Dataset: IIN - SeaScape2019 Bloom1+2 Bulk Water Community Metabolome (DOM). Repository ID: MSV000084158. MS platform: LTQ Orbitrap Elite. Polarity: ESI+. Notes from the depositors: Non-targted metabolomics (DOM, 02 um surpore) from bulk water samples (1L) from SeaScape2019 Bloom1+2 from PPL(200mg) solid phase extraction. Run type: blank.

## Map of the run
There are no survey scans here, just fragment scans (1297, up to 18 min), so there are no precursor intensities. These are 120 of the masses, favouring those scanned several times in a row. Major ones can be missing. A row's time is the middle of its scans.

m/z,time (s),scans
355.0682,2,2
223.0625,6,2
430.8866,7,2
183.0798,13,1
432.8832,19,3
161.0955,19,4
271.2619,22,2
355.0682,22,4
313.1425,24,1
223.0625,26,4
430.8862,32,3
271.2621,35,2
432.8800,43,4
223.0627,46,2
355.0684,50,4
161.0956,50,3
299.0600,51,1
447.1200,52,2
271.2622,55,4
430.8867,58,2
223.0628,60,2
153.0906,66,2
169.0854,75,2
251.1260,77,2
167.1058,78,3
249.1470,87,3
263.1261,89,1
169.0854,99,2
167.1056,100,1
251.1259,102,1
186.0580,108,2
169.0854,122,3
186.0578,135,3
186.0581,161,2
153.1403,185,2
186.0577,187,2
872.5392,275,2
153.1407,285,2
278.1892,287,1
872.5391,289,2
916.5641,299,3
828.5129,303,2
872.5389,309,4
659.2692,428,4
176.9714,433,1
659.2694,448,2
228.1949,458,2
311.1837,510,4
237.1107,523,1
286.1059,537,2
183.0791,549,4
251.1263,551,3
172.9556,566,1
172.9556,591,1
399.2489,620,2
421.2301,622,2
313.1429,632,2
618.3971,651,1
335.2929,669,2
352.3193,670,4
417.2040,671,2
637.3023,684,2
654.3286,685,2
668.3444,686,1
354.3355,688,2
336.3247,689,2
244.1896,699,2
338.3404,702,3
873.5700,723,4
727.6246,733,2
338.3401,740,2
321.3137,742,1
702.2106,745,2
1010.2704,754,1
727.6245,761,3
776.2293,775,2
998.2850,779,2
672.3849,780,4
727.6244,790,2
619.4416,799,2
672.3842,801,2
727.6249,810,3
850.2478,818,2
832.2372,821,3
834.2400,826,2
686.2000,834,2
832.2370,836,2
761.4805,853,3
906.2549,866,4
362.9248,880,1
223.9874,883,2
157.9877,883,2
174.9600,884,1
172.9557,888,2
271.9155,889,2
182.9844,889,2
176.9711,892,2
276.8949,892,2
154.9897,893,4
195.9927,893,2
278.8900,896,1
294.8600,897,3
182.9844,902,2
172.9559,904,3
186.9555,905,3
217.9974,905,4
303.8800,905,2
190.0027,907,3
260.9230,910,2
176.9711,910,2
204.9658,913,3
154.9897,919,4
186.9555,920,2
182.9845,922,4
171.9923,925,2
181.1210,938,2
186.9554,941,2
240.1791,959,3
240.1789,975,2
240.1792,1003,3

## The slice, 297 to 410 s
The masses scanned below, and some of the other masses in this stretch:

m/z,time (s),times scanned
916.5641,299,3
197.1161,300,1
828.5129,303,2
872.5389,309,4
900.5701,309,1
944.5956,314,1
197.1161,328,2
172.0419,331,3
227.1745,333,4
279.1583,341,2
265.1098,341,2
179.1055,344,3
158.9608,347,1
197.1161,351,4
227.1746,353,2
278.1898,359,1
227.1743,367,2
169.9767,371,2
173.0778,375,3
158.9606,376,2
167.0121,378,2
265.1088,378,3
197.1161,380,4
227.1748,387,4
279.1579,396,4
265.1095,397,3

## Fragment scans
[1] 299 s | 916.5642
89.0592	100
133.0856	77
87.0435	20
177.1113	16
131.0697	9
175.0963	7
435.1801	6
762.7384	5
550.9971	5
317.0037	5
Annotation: Likely OCCOCCOCCOCCOCCOCCOCCOCCOCCOCCOCCOCCOCCOCCOCCOCCOCCOCCOCCOCCO (C40H82O21, [M+NH4]+). Likely class: Organooxygen compounds.
Peak assignments:
435.1801 C26H27O6+
177.1113 C8H17O4+ (*CCOCCOCCOCCO)
175.0963 C8H15O4+
133.0856 C6H13O3+ (*CCOCCOCCO)
131.0697 C6H11O3+
89.0592 C4H9O2+ (*CCOCCO)
87.0435 C4H7O2+
Candidates for C40H82O21 [M+NH4]+, with the chance of each:
0.75 OCCOCCOCCOCCOCCOCCOCCOCCOCCOCCOCCOCCOCCOCCOCCOCCOCCOCCOCCOCCO
0.25 something else

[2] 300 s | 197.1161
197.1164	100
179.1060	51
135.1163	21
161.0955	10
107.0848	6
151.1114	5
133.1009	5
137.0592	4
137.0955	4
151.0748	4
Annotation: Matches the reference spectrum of Loliolide. Formula C11H16O3, ion [M+H]+, structure CC1(C)CC(O)CC2(C)OC(=O)C=C12. No standard was run, so an isomer is possible. (Benzofurans).
Peak assignments:
197.1164 precursor
179.1060 C11H15O2+
161.0955 C11H13O+
151.1114 C10H15O+
151.0748 C9H11O2+
137.0955 C9H13O+
137.0592 C8H9O2+
135.1163 C10H15+
133.1009 C10H13+
107.0848 C8H11+

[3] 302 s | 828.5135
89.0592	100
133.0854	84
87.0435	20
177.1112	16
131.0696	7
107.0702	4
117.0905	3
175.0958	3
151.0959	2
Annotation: Tentatively OCCOCCOCCOCCOCCOCCOCCOCCOCCOCCOCCOCCOCCOCCOCCOCCOCCOCCO (C36H74O19, [M+NH4]+). Likely class: Organooxygen compounds.
Peak assignments:
177.1112 C8H17O4+
133.0854 C6H13O3+
131.0696 C6H11O3+
107.0702 C4H11O3+
89.0592 C4H9O2+
87.0435 C4H7O2+
Candidates for C36H74O19 [M+NH4]+, with the chance of each:
0.70 OCCOCCOCCOCCOCCOCCOCCOCCOCCOCCOCCOCCOCCOCCOCCOCCOCCOCCO
0.30 something else

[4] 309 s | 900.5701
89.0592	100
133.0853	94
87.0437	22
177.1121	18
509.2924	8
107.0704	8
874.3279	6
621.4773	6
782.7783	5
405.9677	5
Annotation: Tentative composition C40H86NO20+.
Peak assignments:
177.1121 C8H17O4+
133.0853 C6H13O3+
107.0704 C4H11O3+
89.0592 C4H9O2+
87.0437 C4H7O2+

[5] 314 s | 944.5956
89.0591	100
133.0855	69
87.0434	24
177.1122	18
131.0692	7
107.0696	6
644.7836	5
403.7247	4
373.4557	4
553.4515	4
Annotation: Tentative composition C42H90NO21+.
Peak assignments:
177.1122 C8H17O4+
133.0855 C6H13O3+
131.0692 C6H11O3+
107.0696 C4H11O3+
89.0591 C4H9O2+
87.0434 C4H7O2+

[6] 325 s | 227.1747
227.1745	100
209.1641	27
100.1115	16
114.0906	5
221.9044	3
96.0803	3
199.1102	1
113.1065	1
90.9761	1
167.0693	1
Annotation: The ion is C12H23N2O2+.
Peak assignments:
227.1745 precursor
209.1641 C12H21N2O+
114.0906 C6H12NO+
113.1065 C6H13N2+
100.1115 C6H14N+
96.0803 C6H10N+

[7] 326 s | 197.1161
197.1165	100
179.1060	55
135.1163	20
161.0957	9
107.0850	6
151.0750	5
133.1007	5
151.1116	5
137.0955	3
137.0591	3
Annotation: Tentative: Loliolide (C11H16O3, [M+H]+), CC1(C)CC(O)CC2(C)OC(=O)C=C12, or a close isomer. Compound class: Benzofurans.
Peak assignments:
197.1165 precursor
179.1060 C11H15O2+
161.0957 C11H13O+
151.1116 C10H15O+
151.0750 C9H11O2+
137.0955 C9H13O+
137.0591 C8H9O2+
135.1163 C10H15+
133.1007 C10H13+
107.0850 C8H11+

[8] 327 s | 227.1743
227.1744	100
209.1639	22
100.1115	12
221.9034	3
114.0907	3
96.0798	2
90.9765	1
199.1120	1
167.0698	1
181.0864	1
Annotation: Likely formula C12H22N2O2 ([M+H]+, ion C12H23N2O2+).
Peak assignments:
227.1744 precursor
209.1639 C12H21N2O+
114.0907 C6H12NO+
100.1115 C6H14N+
96.0798 C6H10N+
Candidates for C12H22N2O2 [M+H]+, with the chance of each:
0.40 1,8-diazacyclotetradeca-7,14-diene-7,14-diol, OC1=NCCCCCC(O)=NCCCCC1
0.11 1,8-diazacyclotetradecane-2,7-dione, O=C1CCCCC(=O)NCCCCCCN1
0.06 6-(3,4,5,6-tetrahydro-2H-azepin-7-ylamino)hexanoic acid, O=C(O)CCCCCNC1=NCCCCC1
0.43 something else

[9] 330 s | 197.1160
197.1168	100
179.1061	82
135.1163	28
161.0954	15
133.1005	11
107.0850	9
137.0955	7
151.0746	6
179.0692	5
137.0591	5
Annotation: [M+H]+ of C11H16O3. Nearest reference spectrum Loliolide, CC1(C)CC(O)CC2(C)OC(=O)C=C12; the fit is partial, so an isomer is as likely. Compound class: Organoheterocyclic compounds / Benzofurans.
Peak assignments:
197.1168 precursor
179.1061 C11H15O2+
161.0954 C11H13O+
151.0746 C9H11O2+
137.0955 C9H13O+
137.0591 C8H9O2+
135.1163 C10H15+
133.1005 C10H13+
107.0850 C8H11+

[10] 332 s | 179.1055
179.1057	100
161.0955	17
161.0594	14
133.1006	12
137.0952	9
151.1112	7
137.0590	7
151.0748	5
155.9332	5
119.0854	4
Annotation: The ion is C11H15O2+.
Peak assignments:
179.1057 precursor
161.0955 C11H13O+
151.1112 C10H15O+
151.0748 C9H11O2+
137.0952 C9H13O+
137.0590 C8H9O2+
133.1006 C10H13+
119.0854 C9H11+

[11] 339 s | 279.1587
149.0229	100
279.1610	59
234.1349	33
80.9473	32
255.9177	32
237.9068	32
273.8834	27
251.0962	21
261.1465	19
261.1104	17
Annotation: Tentative composition C16H23O4+.

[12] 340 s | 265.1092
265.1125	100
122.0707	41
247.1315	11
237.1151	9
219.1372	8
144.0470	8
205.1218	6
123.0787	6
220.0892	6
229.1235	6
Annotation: Tentative composition C12H17N4OS+.
Peak assignments:
265.1125 precursor
237.1151 C11H17N4S+
220.0892 C11H14N3S+
144.0470 C6H10NOS+
123.0787 C6H9N3+•
122.0707 C6H8N3+

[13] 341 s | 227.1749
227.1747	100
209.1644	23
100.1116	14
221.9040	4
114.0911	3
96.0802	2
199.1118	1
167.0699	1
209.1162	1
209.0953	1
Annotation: Likely formula C12H22N2O2 ([M+H]+, ion C12H23N2O2+).
Peak assignments:
227.1747 precursor
209.1644 C12H21N2O+
114.0911 C6H12NO+
100.1116 C6H14N+
96.0802 C6H10N+
Candidates for C12H22N2O2 [M+H]+, with the chance of each:
0.40 1,8-diazacyclotetradeca-7,14-diene-7,14-diol, OC1=NCCCCCC(O)=NCCCCC1
0.11 1,8-diazacyclotetradecane-2,7-dione, O=C1CCCCC(=O)NCCCCCCN1
0.06 6-(3,4,5,6-tetrahydro-2H-azepin-7-ylamino)hexanoic acid, O=C(O)CCCCCNC1=NCCCCC1
0.43 something else

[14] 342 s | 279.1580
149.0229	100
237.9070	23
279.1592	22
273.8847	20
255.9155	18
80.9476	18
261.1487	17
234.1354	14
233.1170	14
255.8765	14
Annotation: Likely formula C16H22O4 ([M+H]+, ion C16H23O4+). Likely class: Benzene and substituted derivatives.
Peak assignments:
279.1592 precursor
261.1487 C16H21O3+
233.1170 C14H17O3+
149.0229 C8H5O3+

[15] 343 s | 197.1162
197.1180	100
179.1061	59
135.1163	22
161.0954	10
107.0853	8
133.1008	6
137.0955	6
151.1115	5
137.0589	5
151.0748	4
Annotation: Level 3: C11H16O3 | [M+H]+ | Loliolide or isomer | C12(C)CC(O)CC(C)(C)C1=CC(=O)O2. Class: Benzofurans.
Peak assignments:
197.1180 precursor
179.1061 C11H15O2+
161.0954 C11H13O+
151.1115 C10H15O+
151.0748 C9H11O2+
137.0955 C9H13O+
137.0589 C8H9O2+
135.1163 C10H15+
133.1008 C10H13+
107.0853 C8H11+

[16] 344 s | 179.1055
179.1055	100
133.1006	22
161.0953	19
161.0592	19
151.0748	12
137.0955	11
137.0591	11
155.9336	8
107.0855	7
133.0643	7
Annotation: The ion is C11H15O2+.
Peak assignments:
179.1055 precursor
161.0953 C11H13O+
151.0748 C9H11O2+
137.0955 C9H13O+
137.0591 C8H9O2+
133.1006 C10H13+
133.0643 C9H9O+
107.0855 C8H11+

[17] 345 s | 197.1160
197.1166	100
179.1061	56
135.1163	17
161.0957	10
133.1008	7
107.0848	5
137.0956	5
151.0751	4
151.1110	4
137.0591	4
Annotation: Formula C11H16O3, ion [M+H]+. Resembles Loliolide (CC1(C)CC(O)CC2(C)OC(=O)C=C12) but not peak for peak; possibly an isomer. Class: Organoheterocyclic compounds / Benzofurans.
Peak assignments:
197.1166 precursor
179.1061 C11H15O2+
161.0957 C11H13O+
151.1110 C10H15O+
151.0751 C9H11O2+
137.0956 C9H13O+
137.0591 C8H9O2+
135.1163 C10H15+
133.1008 C10H13+
107.0848 C8H11+

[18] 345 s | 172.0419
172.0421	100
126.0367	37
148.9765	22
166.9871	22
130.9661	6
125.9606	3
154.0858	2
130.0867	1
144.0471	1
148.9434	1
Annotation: Likely formula C7H9NO2S ([M+H]+, ion C7H10NO2S+).

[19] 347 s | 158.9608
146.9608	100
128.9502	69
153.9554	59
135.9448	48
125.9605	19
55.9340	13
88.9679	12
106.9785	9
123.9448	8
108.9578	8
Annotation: Reads as inorganic or metal-containing ion.

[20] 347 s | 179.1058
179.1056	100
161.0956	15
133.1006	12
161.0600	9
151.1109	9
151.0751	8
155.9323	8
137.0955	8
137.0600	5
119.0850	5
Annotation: The ion is C11H15O2+.
Peak assignments:
179.1056 precursor
161.0956 C11H13O+
151.1109 C10H15O+
151.0751 C9H11O2+
137.0955 C9H13O+
137.0600 C8H9O2+
133.1006 C10H13+
119.0850 C9H11+

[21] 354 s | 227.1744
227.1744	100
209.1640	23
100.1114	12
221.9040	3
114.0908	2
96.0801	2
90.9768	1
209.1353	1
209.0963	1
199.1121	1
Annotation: Likely formula C12H22N2O2 ([M+H]+, ion C12H23N2O2+).
Peak assignments:
227.1744 precursor
209.1640 C12H21N2O+
114.0908 C6H12NO+
100.1114 C6H14N+
96.0801 C6H10N+
Candidates for C12H22N2O2 [M+H]+, with the chance of each:
0.40 1,8-diazacyclotetradeca-7,14-diene-7,14-diol, OC1=NCCCCCC(O)=NCCCCC1
0.11 1,8-diazacyclotetradecane-2,7-dione, O=C1CCCCC(=O)NCCCCCCN1
0.06 6-(3,4,5,6-tetrahydro-2H-azepin-7-ylamino)hexanoic acid, O=C(O)CCCCCNC1=NCCCCC1
0.43 something else

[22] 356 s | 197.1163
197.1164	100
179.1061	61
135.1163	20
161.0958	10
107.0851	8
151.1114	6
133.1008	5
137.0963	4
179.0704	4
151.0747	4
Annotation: Tentative: Loliolide (C11H16O3, [M+H]+), CC1(C)CC(O)CC2(C)OC(=O)C=C12, or a close isomer. Belongs to Organoheterocyclic compounds > Benzofurans.
Peak assignments:
197.1164 precursor
179.1061 C11H15O2+
161.0958 C11H13O+
151.1114 C10H15O+
151.0747 C9H11O2+
137.0963 C9H13O+
135.1163 C10H15+
133.1008 C10H13+
107.0851 C8H11+

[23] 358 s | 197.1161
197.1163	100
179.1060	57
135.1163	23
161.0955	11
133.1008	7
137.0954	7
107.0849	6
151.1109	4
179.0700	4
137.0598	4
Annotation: [M+H]+ of C11H16O3. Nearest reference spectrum Loliolide, CC1(C)CC(O)CC2(C)OC(=O)C=C12; the fit is partial, so an isomer is as likely. (Benzofurans).
Peak assignments:
197.1163 precursor
179.1060 C11H15O2+
161.0955 C11H13O+
151.1109 C10H15O+
137.0954 C9H13O+
137.0598 C8H9O2+
135.1163 C10H15+
133.1008 C10H13+
107.0849 C8H11+

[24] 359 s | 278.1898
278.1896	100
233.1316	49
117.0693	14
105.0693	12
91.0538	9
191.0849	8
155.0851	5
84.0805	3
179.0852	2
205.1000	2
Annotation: The ion is C20H24N+. Likely class: Dibenzocycloheptenes.
Peak assignments:
278.1896 precursor
233.1316 C18H17+
205.1000 C16H13+
191.0849 C15H11+
179.0852 C14H11+
155.0851 C12H11+
117.0693 C9H9+
105.0693 C8H9+
91.0538 C7H7+
84.0805 C5H10N+

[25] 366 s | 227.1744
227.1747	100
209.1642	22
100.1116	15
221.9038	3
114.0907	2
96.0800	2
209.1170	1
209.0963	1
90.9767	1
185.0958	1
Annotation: The ion is C12H23N2O2+.
Peak assignments:
227.1747 precursor
209.1642 C12H21N2O+
114.0907 C6H12NO+
100.1116 C6H14N+
96.0800 C6H10N+

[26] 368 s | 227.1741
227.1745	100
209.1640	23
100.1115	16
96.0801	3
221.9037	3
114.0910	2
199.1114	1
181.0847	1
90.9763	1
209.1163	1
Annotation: The ion is C12H23N2O2+.
Peak assignments:
227.1745 precursor
209.1640 C12H21N2O+
114.0910 C6H12NO+
100.1115 C6H14N+
96.0801 C6H10N+

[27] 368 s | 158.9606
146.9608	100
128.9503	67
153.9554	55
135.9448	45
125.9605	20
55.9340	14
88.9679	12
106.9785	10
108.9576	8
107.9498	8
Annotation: Reads as inorganic or metal-containing ion.

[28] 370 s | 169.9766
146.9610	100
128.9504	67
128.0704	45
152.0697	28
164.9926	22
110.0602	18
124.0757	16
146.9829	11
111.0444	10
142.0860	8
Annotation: Reads as inorganic or metal-containing ion.

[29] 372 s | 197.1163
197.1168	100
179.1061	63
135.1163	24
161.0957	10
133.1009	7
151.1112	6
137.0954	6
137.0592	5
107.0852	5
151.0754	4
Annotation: Level 3: C11H16O3 | [M+H]+ | Loliolide or isomer | CC1(C)CC(O)CC2(C)OC(=O)C=C12. Belongs to Organoheterocyclic compounds / Benzofurans.
Peak assignments:
197.1168 precursor
179.1061 C11H15O2+
161.0957 C11H13O+
151.1112 C10H15O+
151.0754 C9H11O2+
137.0954 C9H13O+
137.0592 C8H9O2+
135.1163 C10H15+
133.1009 C10H13+
107.0852 C8H11+

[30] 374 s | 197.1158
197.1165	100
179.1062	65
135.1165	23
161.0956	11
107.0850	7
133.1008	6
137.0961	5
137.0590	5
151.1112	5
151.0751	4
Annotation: Level 3: C11H16O3 | [M+H]+ | Loliolide or isomer | CC1(C)CC(O)CC2(C)OC(=O)C=C12. Class: Benzofurans.
Peak assignments:
197.1165 precursor
179.1062 C11H15O2+
161.0956 C11H13O+
151.1112 C10H15O+
151.0751 C9H11O2+
137.0961 C9H13O+
137.0590 C8H9O2+
135.1165 C10H15+
133.1008 C10H13+
107.0850 C8H11+

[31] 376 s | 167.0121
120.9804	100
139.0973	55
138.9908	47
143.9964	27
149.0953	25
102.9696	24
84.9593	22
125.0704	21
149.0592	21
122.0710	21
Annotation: No confident formula. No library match.

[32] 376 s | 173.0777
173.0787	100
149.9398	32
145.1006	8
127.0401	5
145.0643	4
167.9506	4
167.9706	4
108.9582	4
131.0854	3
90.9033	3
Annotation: Tentative composition C6H14NaO4+.

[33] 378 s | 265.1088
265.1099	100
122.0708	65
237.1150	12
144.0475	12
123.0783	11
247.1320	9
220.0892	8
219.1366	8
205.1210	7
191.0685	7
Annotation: Tentative composition C12H17N4OS+.
Peak assignments:
265.1099 precursor
237.1150 C11H17N4S+
220.0892 C11H14N3S+
219.1366 C12H17N3O+•
205.1210 C11H15N3O+•
144.0475 C6H10NOS+
123.0783 C6H9N3+•
122.0708 C6H8N3+

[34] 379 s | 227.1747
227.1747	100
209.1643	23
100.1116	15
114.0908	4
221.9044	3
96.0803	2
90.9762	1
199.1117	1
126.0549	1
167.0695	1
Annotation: The ion is C12H23N2O2+.
Peak assignments:
227.1747 precursor
209.1643 C12H21N2O+
114.0908 C6H12NO+
100.1116 C6H14N+
96.0803 C6H10N+

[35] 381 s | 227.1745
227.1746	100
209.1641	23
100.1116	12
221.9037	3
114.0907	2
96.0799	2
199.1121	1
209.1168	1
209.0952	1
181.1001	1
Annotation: Likely formula C12H22N2O2 ([M+H]+, ion C12H23N2O2+).
Peak assignments:
227.1746 precursor
209.1641 C12H21N2O+
114.0907 C6H12NO+
100.1116 C6H14N+
96.0799 C6H10N+
Candidates for C12H22N2O2 [M+H]+, with the chance of each:
0.40 1,8-diazacyclotetradeca-7,14-diene-7,14-diol, OC1=NCCCCCC(O)=NCCCCC1
0.11 1,8-diazacyclotetradecane-2,7-dione, O=C1CCCCC(=O)NCCCCCCN1
0.06 6-(3,4,5,6-tetrahydro-2H-azepin-7-ylamino)hexanoic acid, O=C(O)CCCCCNC1=NCCCCC1
0.43 something else

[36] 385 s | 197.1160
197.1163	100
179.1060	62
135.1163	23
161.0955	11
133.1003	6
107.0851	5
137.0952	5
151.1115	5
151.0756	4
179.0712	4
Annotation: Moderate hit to Loliolide, CC1(C)CC(O)CC2(C)OC(=O)C=C12; C11H16O3 as [M+H]+. The formula is firmer than the structure. Compound class: Organoheterocyclic compounds / Benzofurans.
Peak assignments:
197.1163 precursor
179.1060 C11H15O2+
161.0955 C11H13O+
151.1115 C10H15O+
151.0756 C9H11O2+
137.0952 C9H13O+
135.1163 C10H15+
133.1003 C10H13+
107.0851 C8H11+

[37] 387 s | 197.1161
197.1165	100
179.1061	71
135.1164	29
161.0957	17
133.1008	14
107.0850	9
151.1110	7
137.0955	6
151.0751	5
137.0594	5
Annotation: Formula C11H16O3, ion [M+H]+. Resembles Loliolide (CC1(C)CC(O)CC2(C)OC(=O)C=C12) but not peak for peak; possibly an isomer. (Organoheterocyclic compounds > Benzofurans).
Peak assignments:
197.1165 precursor
179.1061 C11H15O2+
161.0957 C11H13O+
151.1110 C10H15O+
151.0751 C9H11O2+
137.0955 C9H13O+
137.0594 C8H9O2+
135.1164 C10H15+
133.1008 C10H13+
107.0850 C8H11+

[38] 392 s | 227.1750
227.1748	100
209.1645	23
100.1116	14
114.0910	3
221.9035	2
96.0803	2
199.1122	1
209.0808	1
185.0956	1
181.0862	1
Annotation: Likely formula C12H22N2O2 ([M+H]+, ion C12H23N2O2+).
Peak assignments:
227.1748 precursor
209.1645 C12H21N2O+
114.0910 C6H12NO+
100.1116 C6H14N+
96.0803 C6H10N+
Candidates for C12H22N2O2 [M+H]+, with the chance of each:
0.40 1,8-diazacyclotetradeca-7,14-diene-7,14-diol, OC1=NCCCCCC(O)=NCCCCC1
0.11 1,8-diazacyclotetradecane-2,7-dione, O=C1CCCCC(=O)NCCCCCCN1
0.06 6-(3,4,5,6-tetrahydro-2H-azepin-7-ylamino)hexanoic acid, O=C(O)CCCCCNC1=NCCCCC1
0.43 something else

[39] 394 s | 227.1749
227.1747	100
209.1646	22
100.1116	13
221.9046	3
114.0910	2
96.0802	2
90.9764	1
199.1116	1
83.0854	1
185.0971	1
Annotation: The ion is C12H23N2O2+.
Peak assignments:
227.1747 precursor
209.1646 C12H21N2O+
114.0910 C6H12NO+
100.1116 C6H14N+
96.0802 C6H10N+

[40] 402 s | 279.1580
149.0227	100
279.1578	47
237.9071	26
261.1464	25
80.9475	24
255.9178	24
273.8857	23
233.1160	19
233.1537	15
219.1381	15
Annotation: Likely formula C16H22O4 ([M+H]+, ion C16H23O4+). Likely class: Benzene and substituted derivatives.
Peak assignments:
279.1578 precursor
261.1464 C16H21O3+
233.1537 C15H21O2+
233.1160 C14H17O3+
219.1381 C14H19O2+
149.0227 C8H5O3+

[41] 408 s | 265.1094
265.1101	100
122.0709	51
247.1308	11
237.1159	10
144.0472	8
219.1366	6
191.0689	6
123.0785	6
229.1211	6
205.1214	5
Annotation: Tentative composition C12H17N4OS+.
Peak assignments:
265.1101 precursor
237.1159 C11H17N4S+
219.1366 C12H17N3O+•
205.1214 C11H15N3O+•
144.0472 C6H10NOS+
123.0785 C6H9N3+•
122.0709 C6H8N3+

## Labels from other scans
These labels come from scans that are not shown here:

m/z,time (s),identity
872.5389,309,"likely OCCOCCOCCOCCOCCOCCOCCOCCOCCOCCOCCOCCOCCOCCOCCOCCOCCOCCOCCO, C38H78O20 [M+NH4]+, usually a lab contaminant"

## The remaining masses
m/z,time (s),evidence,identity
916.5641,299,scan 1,"likely OCCOCCOCCOCCOCCOCCOCCOCCOCCOCCOCCOCCOCCOCCOCCOCCOCCOCCOCCOCCO, C40H82O21 [M+NH4]+, usually a lab contaminant"
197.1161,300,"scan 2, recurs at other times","putatively Loliolide, C11H16O3 [M+H]+ (perhaps background, or a peak's tail)"
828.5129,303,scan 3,"tentatively OCCOCCOCCOCCOCCOCCOCCOCCOCCOCCOCCOCCOCCOCCOCCOCCOCCOCCO, C36H74O19 [M+NH4]+, usually a lab contaminant"
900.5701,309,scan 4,tentatively C40H86NO20+
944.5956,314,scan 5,tentatively C42H90NO21+
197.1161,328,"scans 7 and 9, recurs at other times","tentatively Loliolide or an isomer, C11H16O3 [M+H]+ (perhaps background, or a peak's tail)"
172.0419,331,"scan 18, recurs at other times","probably C7H9NO2S [M+H]+ (perhaps background, or a peak's tail)"
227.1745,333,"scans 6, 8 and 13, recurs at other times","probably C12H22N2O2 [M+H]+ (perhaps background, or a peak's tail)"
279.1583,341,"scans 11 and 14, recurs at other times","probably C16H22O4 [M+H]+ (perhaps background, or a peak's tail)"
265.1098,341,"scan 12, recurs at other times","tentatively C12H17N4OS+ (perhaps background, or a peak's tail)"
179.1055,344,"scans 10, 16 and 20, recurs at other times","C11H15O2+ (perhaps background, or a peak's tail)"
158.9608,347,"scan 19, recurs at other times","probably an inorganic or metal-containing ion (perhaps background, or a peak's tail)"
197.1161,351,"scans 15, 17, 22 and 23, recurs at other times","tentatively Loliolide or an isomer, C11H16O3 [M+H]+ (perhaps background, or a peak's tail)"
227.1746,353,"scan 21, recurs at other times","probably C12H22N2O2 [M+H]+ (perhaps background, or a peak's tail)"
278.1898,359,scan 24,C20H24N+
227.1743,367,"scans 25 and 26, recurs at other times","C12H23N2O2+ (perhaps background, or a peak's tail)"
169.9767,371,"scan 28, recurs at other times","probably an inorganic or metal-containing ion (perhaps background, or a peak's tail)"
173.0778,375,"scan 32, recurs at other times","tentatively C6H14NaO4+ (perhaps background, or a peak's tail)"
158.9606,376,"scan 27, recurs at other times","probably an inorganic or metal-containing ion (perhaps background, or a peak's tail)"
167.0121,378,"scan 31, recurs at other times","unknown (perhaps background, or a peak's tail)"
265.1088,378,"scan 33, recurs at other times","tentatively C12H17N4OS+ (perhaps background, or a peak's tail)"
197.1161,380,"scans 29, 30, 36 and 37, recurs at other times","tentatively Loliolide or an isomer, C11H16O3 [M+H]+ (perhaps background, or a peak's tail)"
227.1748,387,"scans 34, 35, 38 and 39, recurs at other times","probably C12H22N2O2 [M+H]+ (perhaps background, or a peak's tail)"
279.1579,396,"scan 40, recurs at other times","probably C16H22O4 [M+H]+ (perhaps background, or a peak's tail)"
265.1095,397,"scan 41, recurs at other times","tentatively C12H17N4OS+ (perhaps background, or a peak's tail)"